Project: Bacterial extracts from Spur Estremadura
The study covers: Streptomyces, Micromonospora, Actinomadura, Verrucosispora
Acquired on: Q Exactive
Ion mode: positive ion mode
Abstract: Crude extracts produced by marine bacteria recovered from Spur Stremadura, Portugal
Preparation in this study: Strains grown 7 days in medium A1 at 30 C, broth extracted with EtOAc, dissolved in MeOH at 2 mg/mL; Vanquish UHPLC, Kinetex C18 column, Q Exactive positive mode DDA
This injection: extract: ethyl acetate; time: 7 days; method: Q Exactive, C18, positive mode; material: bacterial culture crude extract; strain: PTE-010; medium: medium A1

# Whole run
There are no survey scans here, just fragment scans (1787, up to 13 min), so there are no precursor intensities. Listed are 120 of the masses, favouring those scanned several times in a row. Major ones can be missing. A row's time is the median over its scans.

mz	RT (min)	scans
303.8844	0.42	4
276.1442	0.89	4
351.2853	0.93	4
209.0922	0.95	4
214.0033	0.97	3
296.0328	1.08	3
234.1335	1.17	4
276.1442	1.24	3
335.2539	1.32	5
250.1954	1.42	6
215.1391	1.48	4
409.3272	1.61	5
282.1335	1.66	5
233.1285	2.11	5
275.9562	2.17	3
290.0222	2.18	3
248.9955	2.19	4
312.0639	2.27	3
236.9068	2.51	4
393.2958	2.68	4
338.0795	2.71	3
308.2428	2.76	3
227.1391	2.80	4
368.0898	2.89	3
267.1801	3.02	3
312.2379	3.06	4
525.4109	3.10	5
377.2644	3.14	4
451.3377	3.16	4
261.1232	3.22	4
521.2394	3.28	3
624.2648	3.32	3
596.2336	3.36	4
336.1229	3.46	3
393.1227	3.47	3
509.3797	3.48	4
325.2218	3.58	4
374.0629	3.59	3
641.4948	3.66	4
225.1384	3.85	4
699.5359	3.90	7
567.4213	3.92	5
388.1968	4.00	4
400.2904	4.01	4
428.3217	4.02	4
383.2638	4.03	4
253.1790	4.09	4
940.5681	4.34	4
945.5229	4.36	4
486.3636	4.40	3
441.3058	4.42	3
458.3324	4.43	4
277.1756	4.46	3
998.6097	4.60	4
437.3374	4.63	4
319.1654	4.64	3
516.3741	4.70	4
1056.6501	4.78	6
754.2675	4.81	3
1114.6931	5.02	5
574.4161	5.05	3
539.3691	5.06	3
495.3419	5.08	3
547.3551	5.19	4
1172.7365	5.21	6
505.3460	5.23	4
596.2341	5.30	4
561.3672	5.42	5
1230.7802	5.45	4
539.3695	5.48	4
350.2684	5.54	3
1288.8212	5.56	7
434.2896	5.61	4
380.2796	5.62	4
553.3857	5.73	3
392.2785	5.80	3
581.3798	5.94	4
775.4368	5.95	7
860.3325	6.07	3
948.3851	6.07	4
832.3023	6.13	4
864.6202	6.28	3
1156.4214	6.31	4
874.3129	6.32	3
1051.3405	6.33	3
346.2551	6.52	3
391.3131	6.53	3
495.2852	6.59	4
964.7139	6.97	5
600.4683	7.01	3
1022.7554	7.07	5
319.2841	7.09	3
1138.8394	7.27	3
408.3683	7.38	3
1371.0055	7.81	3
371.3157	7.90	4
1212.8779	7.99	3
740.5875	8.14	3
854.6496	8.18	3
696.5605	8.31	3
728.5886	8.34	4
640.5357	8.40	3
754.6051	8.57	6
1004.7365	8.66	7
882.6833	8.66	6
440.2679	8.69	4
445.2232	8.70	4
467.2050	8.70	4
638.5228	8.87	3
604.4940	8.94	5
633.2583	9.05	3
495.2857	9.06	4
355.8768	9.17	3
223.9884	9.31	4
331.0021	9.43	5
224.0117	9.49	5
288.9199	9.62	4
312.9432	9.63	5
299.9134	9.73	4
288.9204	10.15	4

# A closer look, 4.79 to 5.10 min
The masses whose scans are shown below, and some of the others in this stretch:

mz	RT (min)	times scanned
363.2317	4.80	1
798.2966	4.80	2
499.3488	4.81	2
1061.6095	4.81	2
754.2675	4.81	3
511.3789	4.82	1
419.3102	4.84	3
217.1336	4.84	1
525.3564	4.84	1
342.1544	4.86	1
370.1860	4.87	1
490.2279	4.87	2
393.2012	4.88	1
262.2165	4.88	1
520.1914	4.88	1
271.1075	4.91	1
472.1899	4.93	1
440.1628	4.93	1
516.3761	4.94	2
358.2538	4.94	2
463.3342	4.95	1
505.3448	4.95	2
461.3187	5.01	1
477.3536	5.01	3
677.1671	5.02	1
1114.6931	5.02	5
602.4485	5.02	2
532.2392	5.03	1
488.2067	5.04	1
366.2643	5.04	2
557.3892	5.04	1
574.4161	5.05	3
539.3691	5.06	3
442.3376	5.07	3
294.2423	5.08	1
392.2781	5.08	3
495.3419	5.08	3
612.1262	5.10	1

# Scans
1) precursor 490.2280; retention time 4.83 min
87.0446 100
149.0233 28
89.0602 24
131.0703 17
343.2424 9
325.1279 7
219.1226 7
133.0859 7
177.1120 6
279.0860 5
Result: Likely formula C22H32O11 ([M+NH4]+, ion C22H36NO11+).
Annotated peaks:
87.0446 C4H7O2+
89.0602 C4H9O2+
131.0703 C6H11O3+
133.0859 C6H13O3+
149.0233 C8H5O3+
177.1120 C8H17O4+
219.1226 C10H19O5+
325.1279 C16H21O7+

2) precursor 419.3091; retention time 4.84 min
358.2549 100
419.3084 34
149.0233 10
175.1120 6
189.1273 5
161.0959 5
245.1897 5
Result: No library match. Formula candidates: C25H43N2OS+, score 0.19.

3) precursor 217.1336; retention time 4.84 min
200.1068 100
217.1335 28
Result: Likely formula C13H16N2O ([M+H]+, ion C13H17N2O+).
Possible structures for C13H16N2O [M+H]+ (probability):
1'H-spiro[cyclohexane-1,2'-quinazolin]-4'(3'H)-one, OC1=NC2(CCCCC2)Nc2ccccc21, p=40%
6-methoxy-2,3,4,9-tetrahydro-1H-carbazol-3-amine, COc1ccc2[nH]c3c(c2c1)CC(N)CC3, p=13%
not listed, p=47%
Annotated peaks:
200.1068 C13H14NO+ loss of NH3
217.1335 precursor

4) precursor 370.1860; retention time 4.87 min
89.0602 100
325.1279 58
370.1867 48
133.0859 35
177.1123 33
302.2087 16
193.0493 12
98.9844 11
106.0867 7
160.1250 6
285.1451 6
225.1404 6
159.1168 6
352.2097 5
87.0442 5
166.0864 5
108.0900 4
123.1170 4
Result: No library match. No confident formula. Mass differences fit C2H7N to 325.1279. Small ions: 159.1168 C12H15+, 106.0867 C4H12NO2+, 89.0602 C4H9O2+.

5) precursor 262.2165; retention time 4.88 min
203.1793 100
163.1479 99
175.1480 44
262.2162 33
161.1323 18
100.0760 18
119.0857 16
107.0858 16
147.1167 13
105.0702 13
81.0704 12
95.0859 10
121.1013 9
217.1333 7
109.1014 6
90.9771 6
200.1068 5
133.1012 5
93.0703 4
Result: Likely formula C17H27NO ([M+H]+, ion C17H28NO+).
Annotated peaks:
81.0704 C6H9+
93.0703 C7H9+
95.0859 C7H11+
100.0760 C5H10NO+
105.0702 C8H9+
107.0858 C8H11+
109.1014 C8H13+
119.0857 C9H11+
121.1013 C9H13+
133.1012 C10H13+
147.1167 C11H15+
161.1323 C12H17+
163.1479 C12H19+ loss of C5H9NO
175.1480 C13H19+ loss of C4H9NO
203.1793 C15H23+ loss of C2H5NO
262.2162 precursor

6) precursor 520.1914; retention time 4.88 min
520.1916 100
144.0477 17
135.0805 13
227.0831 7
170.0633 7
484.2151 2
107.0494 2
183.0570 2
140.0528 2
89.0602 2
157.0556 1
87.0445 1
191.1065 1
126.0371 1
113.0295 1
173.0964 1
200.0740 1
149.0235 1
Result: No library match. No confident formula. Mass differences fit HCl to 484.2151. Small ions: 89.0602 C4H9O2+, 87.0445 C4H7O2+.

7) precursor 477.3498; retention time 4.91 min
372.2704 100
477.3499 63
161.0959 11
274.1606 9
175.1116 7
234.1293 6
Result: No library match. Formula candidates: C31H45N2O2+, score 0.13.

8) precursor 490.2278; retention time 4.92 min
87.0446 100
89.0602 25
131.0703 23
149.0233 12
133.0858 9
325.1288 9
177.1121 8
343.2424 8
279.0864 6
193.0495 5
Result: Likely formula C22H32O11 ([M+NH4]+, ion C22H36NO11+). Likely class: Benzene and substituted derivatives.
Annotated peaks:
87.0446 C4H7O2+
89.0602 C4H9O2+
131.0703 C6H11O3+
133.0858 C6H13O3+
149.0233 C8H5O3+
177.1121 C8H17O4+
193.0495 C10H9O4+
325.1288 C16H21O7+

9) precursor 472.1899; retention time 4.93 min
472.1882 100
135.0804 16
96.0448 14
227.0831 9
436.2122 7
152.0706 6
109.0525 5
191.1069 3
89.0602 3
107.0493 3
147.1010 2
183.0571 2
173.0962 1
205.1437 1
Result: Ion formula probably C26H31ClNO5+.
Annotated peaks:
96.0448 C5H6NO+
107.0493 C7H7O+
109.0525 C6H7NO+•
135.0804 C9H11O+
147.1010 C7H15O3+
152.0706 C8H10NO2+
173.0962 C12H13O+
183.0571 C10H12ClO+
191.1069 C12H15O2+
205.1437 C10H21O4+
227.0831 C12H16ClO2+
436.2122 C26H30NO5+ loss of HCl
472.1882 precursor

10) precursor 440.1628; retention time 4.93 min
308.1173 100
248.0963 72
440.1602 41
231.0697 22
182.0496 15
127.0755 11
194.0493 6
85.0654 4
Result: Ion formula probably C18H26N5O6S+.
Annotated peaks:
85.0654 C5H9O+
127.0755 C7H11O2+
308.1173 C13H18N5O2S+
440.1602 precursor

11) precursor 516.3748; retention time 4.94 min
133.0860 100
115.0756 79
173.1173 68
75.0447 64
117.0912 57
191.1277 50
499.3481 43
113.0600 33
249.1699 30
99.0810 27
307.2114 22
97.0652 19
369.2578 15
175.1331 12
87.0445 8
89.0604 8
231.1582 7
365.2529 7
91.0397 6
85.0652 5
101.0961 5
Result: Likely formula C24H50O10 ([M+NH4]+, ion C24H54NO10+).
Annotated peaks:
75.0447 C3H7O2+
85.0652 C5H9O+
87.0445 C4H7O2+
89.0604 C4H9O2+
91.0397 C3H7O3+
97.0652 C6H9O+
99.0810 C6H11O+
101.0961 C6H13O+
113.0600 C6H9O2+
115.0756 C6H11O2+
117.0912 C6H13O2+
133.0860 C6H13O3+
173.1173 C9H17O3+
175.1331 C9H19O3+
191.1277 C9H19O4+
231.1582 C12H23O4+
249.1699 C12H25O5+
499.3481 C24H51O10+ loss of NH3

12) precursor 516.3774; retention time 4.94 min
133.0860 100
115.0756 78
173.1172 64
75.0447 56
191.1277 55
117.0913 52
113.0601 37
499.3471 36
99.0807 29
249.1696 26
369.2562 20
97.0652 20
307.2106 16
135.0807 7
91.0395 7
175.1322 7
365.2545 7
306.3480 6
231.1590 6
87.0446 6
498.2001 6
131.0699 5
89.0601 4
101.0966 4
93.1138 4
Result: Likely formula C24H50O10 ([M+NH4]+, ion C24H54NO10+).
Annotated peaks:
75.0447 C3H7O2+
87.0446 C4H7O2+
89.0601 C4H9O2+
91.0395 C3H7O3+
97.0652 C6H9O+
99.0807 C6H11O+
101.0966 C6H13O+
113.0601 C6H9O2+
115.0756 C6H11O2+
117.0913 C6H13O2+
131.0699 C6H11O3+
133.0860 C6H13O3+
135.0807 C9H11O+
173.1172 C9H17O3+
175.1322 C9H19O3+
191.1277 C9H19O4+
231.1590 C12H23O4+
249.1696 C12H25O5+
499.3471 C24H51O10+ loss of NH3

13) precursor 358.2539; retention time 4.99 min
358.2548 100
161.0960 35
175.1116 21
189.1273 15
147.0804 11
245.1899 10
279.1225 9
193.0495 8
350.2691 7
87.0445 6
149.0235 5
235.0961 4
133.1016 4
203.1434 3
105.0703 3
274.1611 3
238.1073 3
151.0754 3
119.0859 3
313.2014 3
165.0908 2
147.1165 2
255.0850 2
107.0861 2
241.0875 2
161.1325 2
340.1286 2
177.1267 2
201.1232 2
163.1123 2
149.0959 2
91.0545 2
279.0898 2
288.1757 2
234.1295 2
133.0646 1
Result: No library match. No confident formula. Small ions: 147.1165 C11H15+, 133.1016 C10H13+, 119.0859 C9H11+, 107.0861 C8H11+, 105.0703 C8H9+, 87.0445 C4H7O2+.

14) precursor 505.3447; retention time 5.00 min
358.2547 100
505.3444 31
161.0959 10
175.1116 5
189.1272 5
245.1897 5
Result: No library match. Formula candidates: C32H45N2O3+, score 0.10.

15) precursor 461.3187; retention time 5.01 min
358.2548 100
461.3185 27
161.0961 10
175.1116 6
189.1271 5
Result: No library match. Formula candidates: C30H41N2O2+, score 0.09.

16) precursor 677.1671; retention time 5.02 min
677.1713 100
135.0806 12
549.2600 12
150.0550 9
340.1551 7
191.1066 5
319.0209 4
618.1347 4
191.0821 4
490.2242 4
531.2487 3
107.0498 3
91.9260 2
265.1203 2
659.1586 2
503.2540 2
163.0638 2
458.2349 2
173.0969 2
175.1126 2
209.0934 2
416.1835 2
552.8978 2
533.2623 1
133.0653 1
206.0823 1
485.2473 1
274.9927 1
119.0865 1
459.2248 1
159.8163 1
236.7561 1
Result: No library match. No confident formula. Mass differences fit H2O to 659.1586. Small ions: 119.0865 C9H11+, 107.0498 C7H7O+.

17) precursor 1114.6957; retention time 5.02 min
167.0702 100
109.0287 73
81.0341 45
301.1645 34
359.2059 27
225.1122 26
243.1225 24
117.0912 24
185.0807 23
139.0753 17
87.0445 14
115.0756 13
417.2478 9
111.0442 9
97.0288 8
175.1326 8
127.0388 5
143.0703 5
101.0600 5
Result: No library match. No confident formula. Small ions: 87.0445 C4H7O2+, 81.0341 C5H5O+.

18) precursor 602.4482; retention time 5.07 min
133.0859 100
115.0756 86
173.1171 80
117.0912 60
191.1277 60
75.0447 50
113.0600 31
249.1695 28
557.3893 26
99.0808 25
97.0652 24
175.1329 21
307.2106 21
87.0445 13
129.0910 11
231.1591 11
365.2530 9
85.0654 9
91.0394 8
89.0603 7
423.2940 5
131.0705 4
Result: Ion formula probably C29H64NO11+.
Annotated peaks:
75.0447 C3H7O2+
85.0654 C5H9O+
87.0445 C4H7O2+
89.0603 C4H9O2+
91.0394 C3H7O3+
97.0652 C6H9O+
99.0808 C6H11O+
113.0600 C6H9O2+
115.0756 C6H11O2+
117.0912 C6H13O2+
129.0910 C7H13O2+
131.0705 C6H11O3+
133.0859 C6H13O3+
173.1171 C9H17O3+
175.1329 C9H19O3+
191.1277 C9H19O4+
231.1591 C12H23O4+
249.1695 C12H25O5+
307.2106 C15H31O6+
557.3893 C27H57O11+ loss of C2H7N

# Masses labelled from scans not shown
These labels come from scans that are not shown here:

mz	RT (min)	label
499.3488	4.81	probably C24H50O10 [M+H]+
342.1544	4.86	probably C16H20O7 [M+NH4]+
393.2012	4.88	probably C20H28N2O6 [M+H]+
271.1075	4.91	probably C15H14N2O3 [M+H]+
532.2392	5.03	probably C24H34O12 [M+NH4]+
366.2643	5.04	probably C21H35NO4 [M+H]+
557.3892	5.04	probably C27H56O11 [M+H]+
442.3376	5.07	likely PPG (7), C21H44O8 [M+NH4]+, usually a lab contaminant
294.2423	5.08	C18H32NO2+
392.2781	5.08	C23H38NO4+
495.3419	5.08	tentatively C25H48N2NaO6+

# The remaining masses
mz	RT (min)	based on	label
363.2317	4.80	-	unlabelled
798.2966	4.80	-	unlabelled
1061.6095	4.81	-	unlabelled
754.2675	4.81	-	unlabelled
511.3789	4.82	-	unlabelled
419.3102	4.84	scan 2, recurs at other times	unlabelled (perhaps background, or a peak's tail)
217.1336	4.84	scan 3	probably C13H16N2O [M+H]+
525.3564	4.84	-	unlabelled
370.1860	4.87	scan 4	unlabelled
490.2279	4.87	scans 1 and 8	probably C22H32O11 [M+NH4]+
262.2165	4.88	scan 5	probably C17H27NO [M+H]+
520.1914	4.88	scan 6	unlabelled
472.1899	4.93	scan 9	tentatively C26H31ClNO5+
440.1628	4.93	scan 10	tentatively C18H26N5O6S+
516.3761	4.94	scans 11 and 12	probably C24H50O10 [M+NH4]+
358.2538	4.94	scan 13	unlabelled
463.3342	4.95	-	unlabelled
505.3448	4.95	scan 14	unlabelled
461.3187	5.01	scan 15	unlabelled
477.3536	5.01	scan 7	unlabelled
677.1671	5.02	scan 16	unlabelled
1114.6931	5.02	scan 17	unlabelled
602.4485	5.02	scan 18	tentatively C29H64NO11+
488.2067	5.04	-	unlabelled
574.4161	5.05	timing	probably [M+NH4]+ of the molecule that gives 557.3892 (C27H56O11)
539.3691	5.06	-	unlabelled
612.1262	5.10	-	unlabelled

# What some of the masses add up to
- At 5.04 min, 2 masses probably come from one molecule, C27H56O11: 557.3892 [M+H]+ and 574.4161 [M+NH4]+.